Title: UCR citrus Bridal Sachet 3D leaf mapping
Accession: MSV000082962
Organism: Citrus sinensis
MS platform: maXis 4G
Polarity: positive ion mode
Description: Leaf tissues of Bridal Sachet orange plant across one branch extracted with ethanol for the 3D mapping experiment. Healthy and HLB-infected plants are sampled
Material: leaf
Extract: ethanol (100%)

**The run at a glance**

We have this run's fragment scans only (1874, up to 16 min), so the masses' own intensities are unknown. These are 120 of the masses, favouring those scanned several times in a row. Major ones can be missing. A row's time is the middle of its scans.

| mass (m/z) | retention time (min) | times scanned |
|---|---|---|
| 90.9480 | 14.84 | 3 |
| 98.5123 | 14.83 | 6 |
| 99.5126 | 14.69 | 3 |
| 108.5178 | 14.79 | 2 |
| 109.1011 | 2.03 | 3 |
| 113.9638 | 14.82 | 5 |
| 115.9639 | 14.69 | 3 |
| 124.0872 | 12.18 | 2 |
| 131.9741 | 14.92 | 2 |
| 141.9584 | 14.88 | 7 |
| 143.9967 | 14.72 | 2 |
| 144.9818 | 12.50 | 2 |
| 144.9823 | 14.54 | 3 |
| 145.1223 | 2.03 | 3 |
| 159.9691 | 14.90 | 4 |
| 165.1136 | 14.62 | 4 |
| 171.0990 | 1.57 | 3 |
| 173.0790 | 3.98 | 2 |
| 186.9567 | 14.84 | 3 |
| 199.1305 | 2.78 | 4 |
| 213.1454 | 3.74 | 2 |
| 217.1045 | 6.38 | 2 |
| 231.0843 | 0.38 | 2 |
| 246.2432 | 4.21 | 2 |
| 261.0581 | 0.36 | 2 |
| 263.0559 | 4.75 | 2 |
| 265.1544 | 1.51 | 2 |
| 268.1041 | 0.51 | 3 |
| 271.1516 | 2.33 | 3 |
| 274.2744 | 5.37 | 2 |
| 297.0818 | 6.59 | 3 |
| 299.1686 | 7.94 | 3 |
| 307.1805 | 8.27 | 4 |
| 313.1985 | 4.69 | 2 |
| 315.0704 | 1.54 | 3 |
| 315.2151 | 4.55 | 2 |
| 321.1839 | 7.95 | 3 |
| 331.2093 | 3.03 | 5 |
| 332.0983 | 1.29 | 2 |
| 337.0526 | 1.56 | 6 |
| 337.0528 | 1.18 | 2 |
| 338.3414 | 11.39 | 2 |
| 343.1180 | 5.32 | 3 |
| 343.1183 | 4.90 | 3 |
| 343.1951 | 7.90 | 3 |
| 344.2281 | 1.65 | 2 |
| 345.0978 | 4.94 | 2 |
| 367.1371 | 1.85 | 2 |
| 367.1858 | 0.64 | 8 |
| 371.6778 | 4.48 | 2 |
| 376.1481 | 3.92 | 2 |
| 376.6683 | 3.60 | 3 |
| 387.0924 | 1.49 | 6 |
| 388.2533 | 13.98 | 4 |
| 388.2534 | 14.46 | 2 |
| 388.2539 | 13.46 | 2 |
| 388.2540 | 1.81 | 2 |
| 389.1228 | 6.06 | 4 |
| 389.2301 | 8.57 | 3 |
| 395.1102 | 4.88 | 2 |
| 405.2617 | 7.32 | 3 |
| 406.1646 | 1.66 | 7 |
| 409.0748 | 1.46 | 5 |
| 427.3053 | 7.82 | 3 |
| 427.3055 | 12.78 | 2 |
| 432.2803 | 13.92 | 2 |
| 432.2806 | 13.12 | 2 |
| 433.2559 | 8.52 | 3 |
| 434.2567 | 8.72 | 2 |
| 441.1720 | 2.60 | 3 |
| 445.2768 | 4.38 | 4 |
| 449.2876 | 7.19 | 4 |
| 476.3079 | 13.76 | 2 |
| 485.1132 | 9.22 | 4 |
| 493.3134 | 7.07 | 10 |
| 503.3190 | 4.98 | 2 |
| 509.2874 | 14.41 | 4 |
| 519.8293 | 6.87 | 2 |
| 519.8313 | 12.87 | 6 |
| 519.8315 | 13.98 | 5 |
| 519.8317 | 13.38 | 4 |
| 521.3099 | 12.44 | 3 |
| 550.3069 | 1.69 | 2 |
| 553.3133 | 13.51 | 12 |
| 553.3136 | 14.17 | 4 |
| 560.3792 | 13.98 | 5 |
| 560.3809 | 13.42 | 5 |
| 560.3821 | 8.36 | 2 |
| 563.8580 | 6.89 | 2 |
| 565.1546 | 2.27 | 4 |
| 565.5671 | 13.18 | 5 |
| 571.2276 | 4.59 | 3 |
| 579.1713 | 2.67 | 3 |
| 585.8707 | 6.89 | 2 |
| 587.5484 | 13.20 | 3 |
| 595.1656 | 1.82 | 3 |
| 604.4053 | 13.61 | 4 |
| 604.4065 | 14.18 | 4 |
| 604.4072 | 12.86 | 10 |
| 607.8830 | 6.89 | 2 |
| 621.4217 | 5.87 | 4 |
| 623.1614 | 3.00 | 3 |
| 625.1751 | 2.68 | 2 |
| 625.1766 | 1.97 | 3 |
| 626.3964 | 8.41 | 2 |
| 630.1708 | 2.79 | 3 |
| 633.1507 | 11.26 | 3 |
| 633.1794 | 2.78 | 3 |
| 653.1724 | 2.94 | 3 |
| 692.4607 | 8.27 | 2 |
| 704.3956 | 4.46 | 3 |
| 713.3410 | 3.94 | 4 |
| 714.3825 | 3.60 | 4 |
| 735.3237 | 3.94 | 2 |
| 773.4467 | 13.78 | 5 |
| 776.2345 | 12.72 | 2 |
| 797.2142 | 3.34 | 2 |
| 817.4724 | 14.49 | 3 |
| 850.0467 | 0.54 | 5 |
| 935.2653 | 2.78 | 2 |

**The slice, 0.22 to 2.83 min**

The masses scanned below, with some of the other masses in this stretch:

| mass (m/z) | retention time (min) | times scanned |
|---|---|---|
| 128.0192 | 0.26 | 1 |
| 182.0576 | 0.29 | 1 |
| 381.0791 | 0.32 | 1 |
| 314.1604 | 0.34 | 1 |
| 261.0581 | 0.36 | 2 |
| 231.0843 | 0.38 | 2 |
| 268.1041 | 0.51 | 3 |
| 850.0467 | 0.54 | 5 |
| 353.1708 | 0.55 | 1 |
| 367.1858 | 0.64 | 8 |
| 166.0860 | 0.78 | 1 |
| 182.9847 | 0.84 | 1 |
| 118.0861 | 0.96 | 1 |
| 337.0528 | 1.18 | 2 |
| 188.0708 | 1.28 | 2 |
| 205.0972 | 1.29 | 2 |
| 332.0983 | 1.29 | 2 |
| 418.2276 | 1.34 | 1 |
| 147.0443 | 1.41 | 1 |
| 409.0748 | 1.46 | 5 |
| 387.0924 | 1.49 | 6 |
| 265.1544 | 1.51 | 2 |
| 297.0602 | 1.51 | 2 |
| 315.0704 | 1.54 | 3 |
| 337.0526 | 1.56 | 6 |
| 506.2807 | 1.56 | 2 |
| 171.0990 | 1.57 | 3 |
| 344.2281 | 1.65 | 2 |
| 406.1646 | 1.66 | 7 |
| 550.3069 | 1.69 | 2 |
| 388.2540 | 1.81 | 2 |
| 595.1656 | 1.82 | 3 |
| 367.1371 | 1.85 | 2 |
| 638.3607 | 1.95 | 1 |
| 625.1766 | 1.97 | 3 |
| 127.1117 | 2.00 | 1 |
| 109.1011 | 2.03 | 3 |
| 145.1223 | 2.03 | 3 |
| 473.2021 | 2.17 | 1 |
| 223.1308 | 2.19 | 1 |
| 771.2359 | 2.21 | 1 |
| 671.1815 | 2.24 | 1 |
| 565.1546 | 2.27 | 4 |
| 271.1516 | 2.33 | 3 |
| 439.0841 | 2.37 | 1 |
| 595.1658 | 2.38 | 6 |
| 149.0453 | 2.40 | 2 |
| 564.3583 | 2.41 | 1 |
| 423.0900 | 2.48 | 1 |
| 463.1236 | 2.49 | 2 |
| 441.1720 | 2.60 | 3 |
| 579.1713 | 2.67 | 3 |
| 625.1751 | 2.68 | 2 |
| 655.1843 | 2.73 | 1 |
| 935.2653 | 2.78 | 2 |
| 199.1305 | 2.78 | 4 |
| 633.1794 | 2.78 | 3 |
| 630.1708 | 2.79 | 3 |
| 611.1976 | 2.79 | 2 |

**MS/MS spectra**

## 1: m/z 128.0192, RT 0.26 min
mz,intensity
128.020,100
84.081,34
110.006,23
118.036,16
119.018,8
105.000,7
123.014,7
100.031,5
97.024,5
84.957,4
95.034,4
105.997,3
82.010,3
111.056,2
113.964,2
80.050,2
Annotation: No annotation.

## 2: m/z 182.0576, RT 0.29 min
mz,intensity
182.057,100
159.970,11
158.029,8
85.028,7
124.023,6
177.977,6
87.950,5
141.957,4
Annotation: Best ion formula, uncertain: C7H13KNO2+. This ion alone may not settle the call.

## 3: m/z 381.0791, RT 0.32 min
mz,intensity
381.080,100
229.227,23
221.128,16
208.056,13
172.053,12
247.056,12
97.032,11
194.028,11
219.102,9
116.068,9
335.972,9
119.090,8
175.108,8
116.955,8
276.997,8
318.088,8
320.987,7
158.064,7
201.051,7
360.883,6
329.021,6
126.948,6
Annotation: Best ion formula, uncertain: C12H22KO11+. This ion alone may not settle the call.

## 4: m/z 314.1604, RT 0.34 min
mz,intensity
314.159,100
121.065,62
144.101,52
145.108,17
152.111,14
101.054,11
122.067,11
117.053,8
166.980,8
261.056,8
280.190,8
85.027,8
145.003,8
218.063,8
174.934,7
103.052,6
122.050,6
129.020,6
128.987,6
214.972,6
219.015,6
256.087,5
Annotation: C15H24NO6+; most likely C15H23NO6 as [M+H]+. No structure assigned. A better scan would help confirm this. (p = 0.89).
Possible structures for C15H23NO6 [M+H]+ (probability): CNCCc1ccc(OC2OC(CO)C(O)C(O)C2O)cc1 (in silico), p=0.17; other, p=0.83
Peaks: 314.159 C15H24NO6+ precursor; 144.101 C7H14NO2+; 121.065 C8H9O+; 117.053 C5H9O3+; 85.027 C4H5O2+

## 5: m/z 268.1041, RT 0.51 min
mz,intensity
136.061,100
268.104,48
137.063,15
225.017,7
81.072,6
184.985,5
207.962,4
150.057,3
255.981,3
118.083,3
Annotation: [M+H]+ of C10H13N5O4; a weak lead is Adenosine, Nc1ncnc2c1ncn2C1OC(CO)C(O)C1O or something close to it. A better scan would help confirm this. (p = 0.61).
Possible structures for C10H13N5O4 [M+H]+ (probability): Adenosine, Nc1ncnc2c1ncn2C1OC(CO)C(O)C1O, p=0.30; 4-(6-aminopurin-9-yl)-2-(hydroxymethyl)oxolane-3,4-diol, Nc1ncnc2c1ncn2C1(O)COC(CO)C1O, p=0.03; other, p=0.67
Peaks: 268.104 C10H14N5O4+ precursor; 136.061 C5H6N5+

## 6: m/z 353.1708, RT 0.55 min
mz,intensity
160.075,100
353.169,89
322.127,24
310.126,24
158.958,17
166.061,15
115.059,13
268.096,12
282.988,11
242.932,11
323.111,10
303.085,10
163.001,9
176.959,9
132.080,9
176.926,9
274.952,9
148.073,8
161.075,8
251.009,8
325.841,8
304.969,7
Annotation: C17H25N2O6+; most likely C17H24N2O6 as [M+H]+. No structure assigned. A better scan would help confirm this. (p = 0.93).
Possible structures for C17H24N2O6 [M+H]+ (probability): CNCCc1c[nH]c2ccc(OC3OC(CO)C(O)C(O)C3O)cc12, p=0.44; other, p=0.56
Peaks: 353.169 C17H25N2O6+ precursor; 322.127 C16H20NO6+ (loss of CH5N); 310.126 C15H20NO6+ (loss of C2H5N); 268.096 C16H14NO3+; 160.075 C10H10NO+; 132.080 C9H10N+

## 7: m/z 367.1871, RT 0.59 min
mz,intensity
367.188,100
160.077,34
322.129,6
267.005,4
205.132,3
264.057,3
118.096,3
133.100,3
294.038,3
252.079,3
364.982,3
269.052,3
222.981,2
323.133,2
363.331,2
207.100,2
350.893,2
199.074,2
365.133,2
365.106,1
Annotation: C18H27N2O6+; most likely C18H26N2O6 as [M+H]+. No structure assigned. A better scan would help confirm this. (p = 0.93).
Possible structures for C18H26N2O6 [M+H]+ (probability): CN(C)CCc1c[nH]c2ccc(OC3OC(CO)C(O)C(O)C3O)cc12, p=0.48; CN(C)CCc1c[nH]c2cc(OC3OC(CO)C(O)C(O)C3O)ccc12, p=0.17; other, p=0.35
Peaks: 367.188 C18H27N2O6+ precursor; 322.129 C16H20NO6+ (loss of C2H7N); 207.100 C12H15O3+; 205.132 C12H17N2O+; 199.074 C13H11O2+; 160.077 C10H10NO+; 133.100 C10H13+

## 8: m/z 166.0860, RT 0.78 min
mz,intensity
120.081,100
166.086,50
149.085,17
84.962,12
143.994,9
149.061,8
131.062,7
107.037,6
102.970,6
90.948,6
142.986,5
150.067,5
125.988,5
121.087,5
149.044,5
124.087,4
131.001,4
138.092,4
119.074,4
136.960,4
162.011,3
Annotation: C9H12NO2+; most likely C9H11NO2 as [M+H]+. No structure assigned. (p = 0.96).
Possible structures for C9H11NO2 [M+H]+ (probability): Phenylalanine, NC(Cc1ccccc1)C(=O)O, p=0.37; 2,3,5,6-tetrahydro-1H-indole-2-carboxylic acid, O=C(O)C1CC2=CCCC=C2N1, p=0.03; other, p=0.60
Peaks: 166.086 C9H12NO2+ precursor; 138.092 C8H12NO+ (loss of CO); 120.081 C8H10N+ (loss of CH2O2)

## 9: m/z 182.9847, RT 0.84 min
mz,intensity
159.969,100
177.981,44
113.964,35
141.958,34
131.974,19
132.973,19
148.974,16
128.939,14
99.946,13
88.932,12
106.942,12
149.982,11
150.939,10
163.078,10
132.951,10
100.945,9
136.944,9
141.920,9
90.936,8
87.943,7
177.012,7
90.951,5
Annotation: Likely inorganic or metal-containing ion. (p = 0.80)

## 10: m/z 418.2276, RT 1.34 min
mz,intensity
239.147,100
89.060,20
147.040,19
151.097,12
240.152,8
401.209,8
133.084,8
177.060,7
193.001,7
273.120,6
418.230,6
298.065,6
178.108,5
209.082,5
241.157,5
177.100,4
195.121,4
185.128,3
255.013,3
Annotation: C16H36NO11+; most likely C16H32O11 as [M+NH4]+. No structure assigned. (p = 0.93).
Possible structures for C16H32O11 [M+NH4]+ (probability): OCCOCCOCCOCCOCCOC1OC(CO)C(O)C(O)C1O (in silico), p=0.20; other, p=0.80
Peaks: 418.230 C16H36NO11+ precursor; 239.147 C10H23O6+; 209.082 C11H13O4+; 178.108 C7H16NO4+; 151.097 C6H15O4+; 133.084 C6H13O3+; 89.060 C4H9O2+

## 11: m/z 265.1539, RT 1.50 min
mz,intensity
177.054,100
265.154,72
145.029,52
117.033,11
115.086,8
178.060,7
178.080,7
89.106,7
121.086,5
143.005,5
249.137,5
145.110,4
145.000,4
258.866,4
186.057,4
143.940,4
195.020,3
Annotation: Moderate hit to Feruloylputrescine, COc1cc(C=CC(=O)NCCCCN)ccc1O; C14H20N2O3 as [M+H]+. The formula is firmer than the structure.
Peaks: 265.154 C14H21N2O3+ precursor; 177.054 C10H9O3+ (loss of C4H12N2); 145.029 C9H5O2+; 117.033 C8H5O+; 115.086 C5H11N2O+; 89.106 C4H13N2+

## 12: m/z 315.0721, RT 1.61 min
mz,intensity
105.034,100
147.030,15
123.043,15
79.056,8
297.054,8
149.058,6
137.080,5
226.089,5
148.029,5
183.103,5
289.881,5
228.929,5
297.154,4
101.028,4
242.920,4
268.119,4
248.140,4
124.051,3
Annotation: Ion formula C13H15O9+; adduct and structure open. This ion alone may not settle the call. (p = 0.92).
Peaks: 183.103 C10H15O3+; 149.058 C9H9O2+; 123.043 C7H7O2+; 105.034 C7H5O+

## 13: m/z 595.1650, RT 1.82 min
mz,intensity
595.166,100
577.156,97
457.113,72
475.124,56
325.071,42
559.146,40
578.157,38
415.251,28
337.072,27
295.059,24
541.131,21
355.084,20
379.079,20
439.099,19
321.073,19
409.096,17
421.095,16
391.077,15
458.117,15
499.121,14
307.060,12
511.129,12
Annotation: Vicenin 2, C27H30O15, [M+H]+, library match (level 2). SMILES c12oc(-c3ccc(O)cc3)cc(=O)c1c(O)c(C1OC(CO)C(O)C(O)C1O)c(O)c2C1OC(CO)C(O)C(O)C1O.
Peaks: 595.166 C27H31O15+ precursor; 577.156 C27H29O14+ (loss of H2O); 559.146 C27H27O13+ (loss of 2 H2O); 541.131 C27H25O12+ (loss of 3 H2O); 499.121 C25H23O11+; 475.124 C23H23O11+; 457.113 C23H21O10+; 421.095 C16H21O13+; 409.096 C15H21O13+; 355.084 C12H19O12+; 337.072 C19H13O6+; 325.071 C18H13O6+; 321.073 C19H13O5+; 307.060 C18H11O5+; 295.059 C17H11O5+

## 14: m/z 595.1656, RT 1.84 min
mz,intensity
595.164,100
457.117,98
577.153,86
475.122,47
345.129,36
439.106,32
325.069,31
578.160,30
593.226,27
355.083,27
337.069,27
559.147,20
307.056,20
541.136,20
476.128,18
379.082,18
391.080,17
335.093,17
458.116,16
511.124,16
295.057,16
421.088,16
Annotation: Level 3: C27H30O15 | [M+H]+ | Vicenin 2 or isomer | O=c1cc(-c2ccc(O)cc2)oc2c(C3OC(CO)C(O)C(O)C3O)c(O)c(C3OC(CO)C(O)C(O)C3O)c(O)c12.
Peaks: 595.164 C27H31O15+ precursor; 577.153 C27H29O14+ (loss of H2O); 559.147 C27H27O13+ (loss of 2 H2O); 541.136 C27H25O12+ (loss of 3 H2O); 511.124 C26H23O11+; 475.122 C23H23O11+; 457.117 C16H25O15+; 439.106 C16H23O14+; 379.082 C14H19O12+; 337.069 C19H13O6+; 325.069 C18H13O6+; 295.057 C17H11O5+

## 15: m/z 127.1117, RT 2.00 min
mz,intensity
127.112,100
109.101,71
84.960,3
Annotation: Ion formula C8H15O+; adduct and structure open. (p = 0.91).
Peaks: 127.112 C8H15O+ precursor; 109.101 C8H13+ (loss of H2O)

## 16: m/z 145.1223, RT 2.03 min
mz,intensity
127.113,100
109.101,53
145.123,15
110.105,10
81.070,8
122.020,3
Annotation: C8H17O2+; most likely C8H16O2 as [M+H]+. No structure assigned. (p = 0.85).
Possible structures for C8H16O2 [M+H]+ (probability): Tetrahydro-2,5-dimethyl-2H-pyranmethanol, CC1CCC(C)(CO)OC1, p=0.13; other, p=0.87
Peaks: 145.123 C8H17O2+ precursor; 127.113 C8H15O+ (loss of H2O); 109.101 C8H13+ (loss of 2 H2O); 81.070 C6H9+

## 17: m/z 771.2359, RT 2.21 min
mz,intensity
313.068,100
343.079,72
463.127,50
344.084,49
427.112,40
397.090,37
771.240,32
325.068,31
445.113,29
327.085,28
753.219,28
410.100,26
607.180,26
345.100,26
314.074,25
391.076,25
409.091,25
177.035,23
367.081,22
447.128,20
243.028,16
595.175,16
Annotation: C34H43O20+; most likely C34H42O20 as [M+H]+. No structure assigned. (p = 0.96).
Peaks: 771.240 C34H43O20+ precursor; 753.219 C34H41O19+ (loss of H2O); 463.127 C15H27O16+; 447.128 C22H23O10+; 445.113 C22H21O10+; 409.091 C22H17O8+; 397.090 C21H17O8+; 367.081 C20H15O7+; 345.100 C11H21O12+; 343.079 C18H15O7+; 327.085 C18H15O6+; 325.068 C18H13O6+; 313.068 C17H13O6+; 243.028 C13H7O5+

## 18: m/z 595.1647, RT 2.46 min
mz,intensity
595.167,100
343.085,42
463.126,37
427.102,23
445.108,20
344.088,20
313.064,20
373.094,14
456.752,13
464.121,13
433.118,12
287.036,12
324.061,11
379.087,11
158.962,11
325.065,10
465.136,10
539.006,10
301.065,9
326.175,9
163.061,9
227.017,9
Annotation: Ion formula C27H31O15+; adduct and structure open. (p = 0.98).
Peaks: 595.167 C27H31O15+ precursor; 465.136 C22H25O11+; 463.126 C22H23O11+; 445.108 C22H21O10+; 427.102 C22H19O9+; 379.087 C14H19O12+; 343.085 C11H19O12+; 287.036 C11H11O9+; 227.017 C9H7O7+

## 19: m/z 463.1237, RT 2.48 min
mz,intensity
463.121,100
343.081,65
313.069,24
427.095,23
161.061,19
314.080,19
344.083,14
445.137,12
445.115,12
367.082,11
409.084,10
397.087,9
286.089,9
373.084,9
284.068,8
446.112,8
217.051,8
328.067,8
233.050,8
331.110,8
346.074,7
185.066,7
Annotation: Ion formula C22H23O11+; adduct and structure open. Possibly formed in the source. (p = 0.98).
Peaks: 463.121 C22H23O11+ precursor; 445.115 C22H21O10+ (loss of H2O); 397.087 C21H17O8+; 367.082 C20H15O7+; 343.081 C18H15O7+; 313.069 C17H13O6+; 217.051 C12H9O4+; 185.066 C5H13O7+

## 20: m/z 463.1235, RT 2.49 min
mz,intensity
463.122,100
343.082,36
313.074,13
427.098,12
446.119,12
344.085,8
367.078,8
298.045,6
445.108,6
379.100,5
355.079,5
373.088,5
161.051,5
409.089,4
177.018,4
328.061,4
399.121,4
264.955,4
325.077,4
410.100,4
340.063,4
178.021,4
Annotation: Ion formula C22H23O11+; adduct and structure open. Possibly formed in the source. (p = 0.98).
Peaks: 463.122 C22H23O11+ precursor; 445.108 C22H21O10+ (loss of H2O); 427.098 C22H19O9+ (loss of 2 H2O); 409.089 C22H17O8+ (loss of 3 H2O); 379.100 C18H19O9+ (loss of C4H4O2); 373.088 C19H17O8+ (loss of C3H6O3); 367.078 C20H15O7+; 355.079 C19H15O7+; 343.082 C18H15O7+; 325.077 C11H17O11+; 313.074 C10H17O11+; 177.018 C9H5O4+

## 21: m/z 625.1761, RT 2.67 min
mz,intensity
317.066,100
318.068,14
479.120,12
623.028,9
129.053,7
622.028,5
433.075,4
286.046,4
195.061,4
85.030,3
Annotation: Level 3: C28H32O16 | [M+H]+ | isorhamnetin-3-O-rutinoside or isomer | COc1cc(-c2oc3cc(O)cc(O)c3c(=O)c2OC2OC(COC3OC(C)C(O)C(O)C3O)C(O)C(O)C2O)ccc1O Ambiguous: Isorhamnetin 3-O-neohesperidoside (COc1cc(-c2oc3cc(O)cc(O)c3c(=O)c2OC2OC(CO)C(O)C(O)C2OC2OC(C)C(O)C(O)C2O)ccc1O) fits too.
Peaks: 479.120 C22H23O12+; 317.066 C16H13O7+; 129.053 C6H9O3+; 85.030 C4H5O2+

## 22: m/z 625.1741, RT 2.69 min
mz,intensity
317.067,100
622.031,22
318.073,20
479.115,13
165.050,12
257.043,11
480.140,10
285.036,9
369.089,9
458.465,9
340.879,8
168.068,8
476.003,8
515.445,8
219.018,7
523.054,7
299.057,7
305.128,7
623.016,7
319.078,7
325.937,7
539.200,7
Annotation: Ion formula C28H33O16+; adduct and structure open. (p = 0.97).
Peaks: 479.115 C22H23O12+; 369.089 C9H21O15+; 299.057 C9H15O11+; 285.036 C15H9O6+; 257.043 C14H9O5+

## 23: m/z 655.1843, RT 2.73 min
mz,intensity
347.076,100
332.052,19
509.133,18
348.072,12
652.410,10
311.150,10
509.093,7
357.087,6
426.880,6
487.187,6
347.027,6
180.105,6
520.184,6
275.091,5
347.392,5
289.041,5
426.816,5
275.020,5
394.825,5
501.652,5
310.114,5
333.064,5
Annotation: Ion formula C29H35O17+; adduct and structure open. (p = 0.96). Class: Flavonoids.
Peaks: 509.093 C22H21O14+; 347.076 C17H15O8+; 333.064 C9H17O13+; 311.150 C16H23O6+; 289.041 C7H13O12+; 275.091 C15H15O5+

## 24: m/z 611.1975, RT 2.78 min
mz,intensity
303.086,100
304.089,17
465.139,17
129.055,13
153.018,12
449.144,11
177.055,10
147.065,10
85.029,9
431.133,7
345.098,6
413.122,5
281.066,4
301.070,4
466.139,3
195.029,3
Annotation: C28H34O15, seen as [M+H]+. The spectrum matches Hesperidin, C1(Oc2cc(O)c3c(c2)OC(c2ccc(OC)c(O)c2)CC3=O)OC(COC2OC(C)C(O)C(O)C2O)C(O)C(O)C1O (MSI level 2). Could also be 7-[(2-O-alpha-L-Rhamnopyranosyl-beta-D-glucopyranosyl)oxy]-4',5-dihydroxy-3'-methoxyflavanone (COc1cc(C2CC(=O)c3c(O)cc(OC4OC(CO)C(O)C(O)C4OC4OC(C)C(O)C(O)C4O)cc3O2)ccc1O).
Peaks: 465.139 C22H25O11+; 449.144 C22H25O10+; 431.133 C22H23O9+; 413.122 C22H21O8+; 345.098 C18H17O7+; 303.086 C16H15O6+; 195.029 C9H7O5+; 177.055 C10H9O3+; 153.018 C7H5O4+; 147.065 C6H11O4+; 129.055 C6H9O3+; 85.029 C4H5O2+

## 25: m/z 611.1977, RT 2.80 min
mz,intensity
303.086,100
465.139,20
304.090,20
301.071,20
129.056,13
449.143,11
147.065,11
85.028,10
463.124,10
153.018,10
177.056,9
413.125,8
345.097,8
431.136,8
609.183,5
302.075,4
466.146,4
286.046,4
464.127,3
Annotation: C28H34O15, [M+H]+: Hesperidin or an isomer (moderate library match). COc1ccc(C2CC(=O)c3c(O)cc(OC4OC(COC5OC(C)C(O)C(O)C5O)C(O)C(O)C4O)cc3O2)cc1O Could also be Neohesperidin (COc1ccc(C2CC(=O)c3c(O)cc(OC4OC(CO)C(O)C(O)C4OC4OC(C)C(O)C(O)C4O)cc3O2)cc1O).
Peaks: 465.139 C22H25O11+; 449.143 C22H25O10+; 345.097 C18H17O7+; 303.086 C16H15O6+; 177.056 C10H9O3+; 153.018 C7H5O4+; 147.065 C6H11O4+; 129.056 C6H9O3+; 85.028 C4H5O2+

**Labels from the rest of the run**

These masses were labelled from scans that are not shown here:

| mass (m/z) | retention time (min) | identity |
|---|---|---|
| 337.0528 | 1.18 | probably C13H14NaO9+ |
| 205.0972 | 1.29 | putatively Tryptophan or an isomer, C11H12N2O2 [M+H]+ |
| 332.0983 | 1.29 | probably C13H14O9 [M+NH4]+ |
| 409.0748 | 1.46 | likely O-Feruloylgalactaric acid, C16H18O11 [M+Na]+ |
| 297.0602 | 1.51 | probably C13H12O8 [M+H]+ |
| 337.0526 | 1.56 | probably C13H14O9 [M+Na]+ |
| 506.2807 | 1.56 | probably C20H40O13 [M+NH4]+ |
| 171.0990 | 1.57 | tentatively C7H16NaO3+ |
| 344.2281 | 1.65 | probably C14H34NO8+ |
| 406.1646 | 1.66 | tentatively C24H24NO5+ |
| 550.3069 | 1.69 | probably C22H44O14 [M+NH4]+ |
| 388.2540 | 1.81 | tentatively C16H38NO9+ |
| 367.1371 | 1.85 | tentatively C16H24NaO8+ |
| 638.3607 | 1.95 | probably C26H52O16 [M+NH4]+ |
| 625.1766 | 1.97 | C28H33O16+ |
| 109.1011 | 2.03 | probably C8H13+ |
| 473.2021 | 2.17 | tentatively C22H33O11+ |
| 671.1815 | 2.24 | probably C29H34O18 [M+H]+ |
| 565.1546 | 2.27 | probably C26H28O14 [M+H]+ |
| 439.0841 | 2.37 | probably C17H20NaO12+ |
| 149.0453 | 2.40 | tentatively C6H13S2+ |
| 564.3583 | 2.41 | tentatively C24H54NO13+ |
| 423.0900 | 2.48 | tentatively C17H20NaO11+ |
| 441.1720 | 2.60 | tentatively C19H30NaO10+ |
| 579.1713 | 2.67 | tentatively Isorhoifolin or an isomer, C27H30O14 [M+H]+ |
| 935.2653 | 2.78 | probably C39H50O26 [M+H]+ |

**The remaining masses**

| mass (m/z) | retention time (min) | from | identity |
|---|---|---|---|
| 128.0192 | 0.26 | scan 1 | unlabelled |
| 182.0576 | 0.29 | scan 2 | tentatively C7H13KNO2+ |
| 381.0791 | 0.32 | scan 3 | tentatively C12H22KO11+ |
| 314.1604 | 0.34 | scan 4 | probably C15H23NO6 [M+H]+ |
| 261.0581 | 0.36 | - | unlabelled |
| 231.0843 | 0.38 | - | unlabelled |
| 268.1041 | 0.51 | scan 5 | tentatively Adenosine or an isomer, C10H13N5O4 [M+H]+ |
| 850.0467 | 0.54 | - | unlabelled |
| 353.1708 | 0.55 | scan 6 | probably C17H24N2O6 [M+H]+ |
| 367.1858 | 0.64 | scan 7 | probably C18H26N2O6 [M+H]+ |
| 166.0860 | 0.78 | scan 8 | probably C9H11NO2 [M+H]+ |
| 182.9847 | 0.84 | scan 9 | probably an inorganic or metal-containing ion |
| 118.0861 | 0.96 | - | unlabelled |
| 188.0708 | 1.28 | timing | probably [M+H-NH3]+ of the molecule that gives 205.0972 (putatively Tryptophan or an isomer) |
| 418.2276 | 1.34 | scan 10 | probably C16H32O11 [M+NH4]+ |
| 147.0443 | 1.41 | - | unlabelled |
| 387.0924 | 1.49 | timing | probably [M+H]+ of the molecule that gives 409.0748 (likely O-Feruloylgalactaric acid) |
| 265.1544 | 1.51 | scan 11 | tentatively Feruloylputrescine or an isomer, C14H20N2O3 [M+H]+ |
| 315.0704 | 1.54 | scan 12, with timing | probably [M+H]+ of the molecule that gives 337.0526 (C13H14O9) |
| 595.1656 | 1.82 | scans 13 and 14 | putatively Vicenin 2, C27H30O15 [M+H]+ |
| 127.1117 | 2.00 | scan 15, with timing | probably [M+H-H2O]+ of the molecule that gives 145.1223 (C8H16O2) |
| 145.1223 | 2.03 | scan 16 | probably C8H16O2 [M+H]+ |
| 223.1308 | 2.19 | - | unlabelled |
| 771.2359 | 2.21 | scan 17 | probably C34H42O20 [M+H]+ |
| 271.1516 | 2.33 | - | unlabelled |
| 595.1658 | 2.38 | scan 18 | C27H31O15+ |
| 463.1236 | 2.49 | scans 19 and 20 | C22H23O11+ |
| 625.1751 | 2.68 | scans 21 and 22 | tentatively isorhamnetin-3-O-rutinoside or an isomer, C28H32O16 [M+H]+ |
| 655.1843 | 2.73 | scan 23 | C29H35O17+ |
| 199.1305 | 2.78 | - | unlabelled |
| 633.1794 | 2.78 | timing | probably [M+Na]+ of the molecule that gives 611.1976 (putatively Hesperidin or an isomer) |
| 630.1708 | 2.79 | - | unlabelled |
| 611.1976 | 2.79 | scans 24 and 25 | putatively Hesperidin or an isomer, C28H34O15 [M+H]+ |

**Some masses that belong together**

- At 1.29 min, 2 masses probably come from one molecule, putatively Tryptophan or an isomer (C11H12N2O2): 205.0972 [M+H]+ and 188.0708 [M+H-NH3]+.
- At 1.46 min, 2 masses probably come from one molecule, likely O-Feruloylgalactaric acid (C16H18O11): 409.0748 [M+Na]+ and 387.0924 [M+H]+.
- At 1.56 min, 2 masses probably come from one molecule, C13H14O9: 337.0526 [M+Na]+ and 315.0704 [M+H]+.
- At 2.03 min, 2 masses probably come from one molecule, C8H16O2: 145.1223 [M+H]+ and 127.1117 [M+H-H2O]+.
- At 2.79 min, 2 masses probably come from one molecule, putatively Hesperidin or an isomer (C28H34O15): 611.1976 [M+H]+ and 633.1794 [M+Na]+.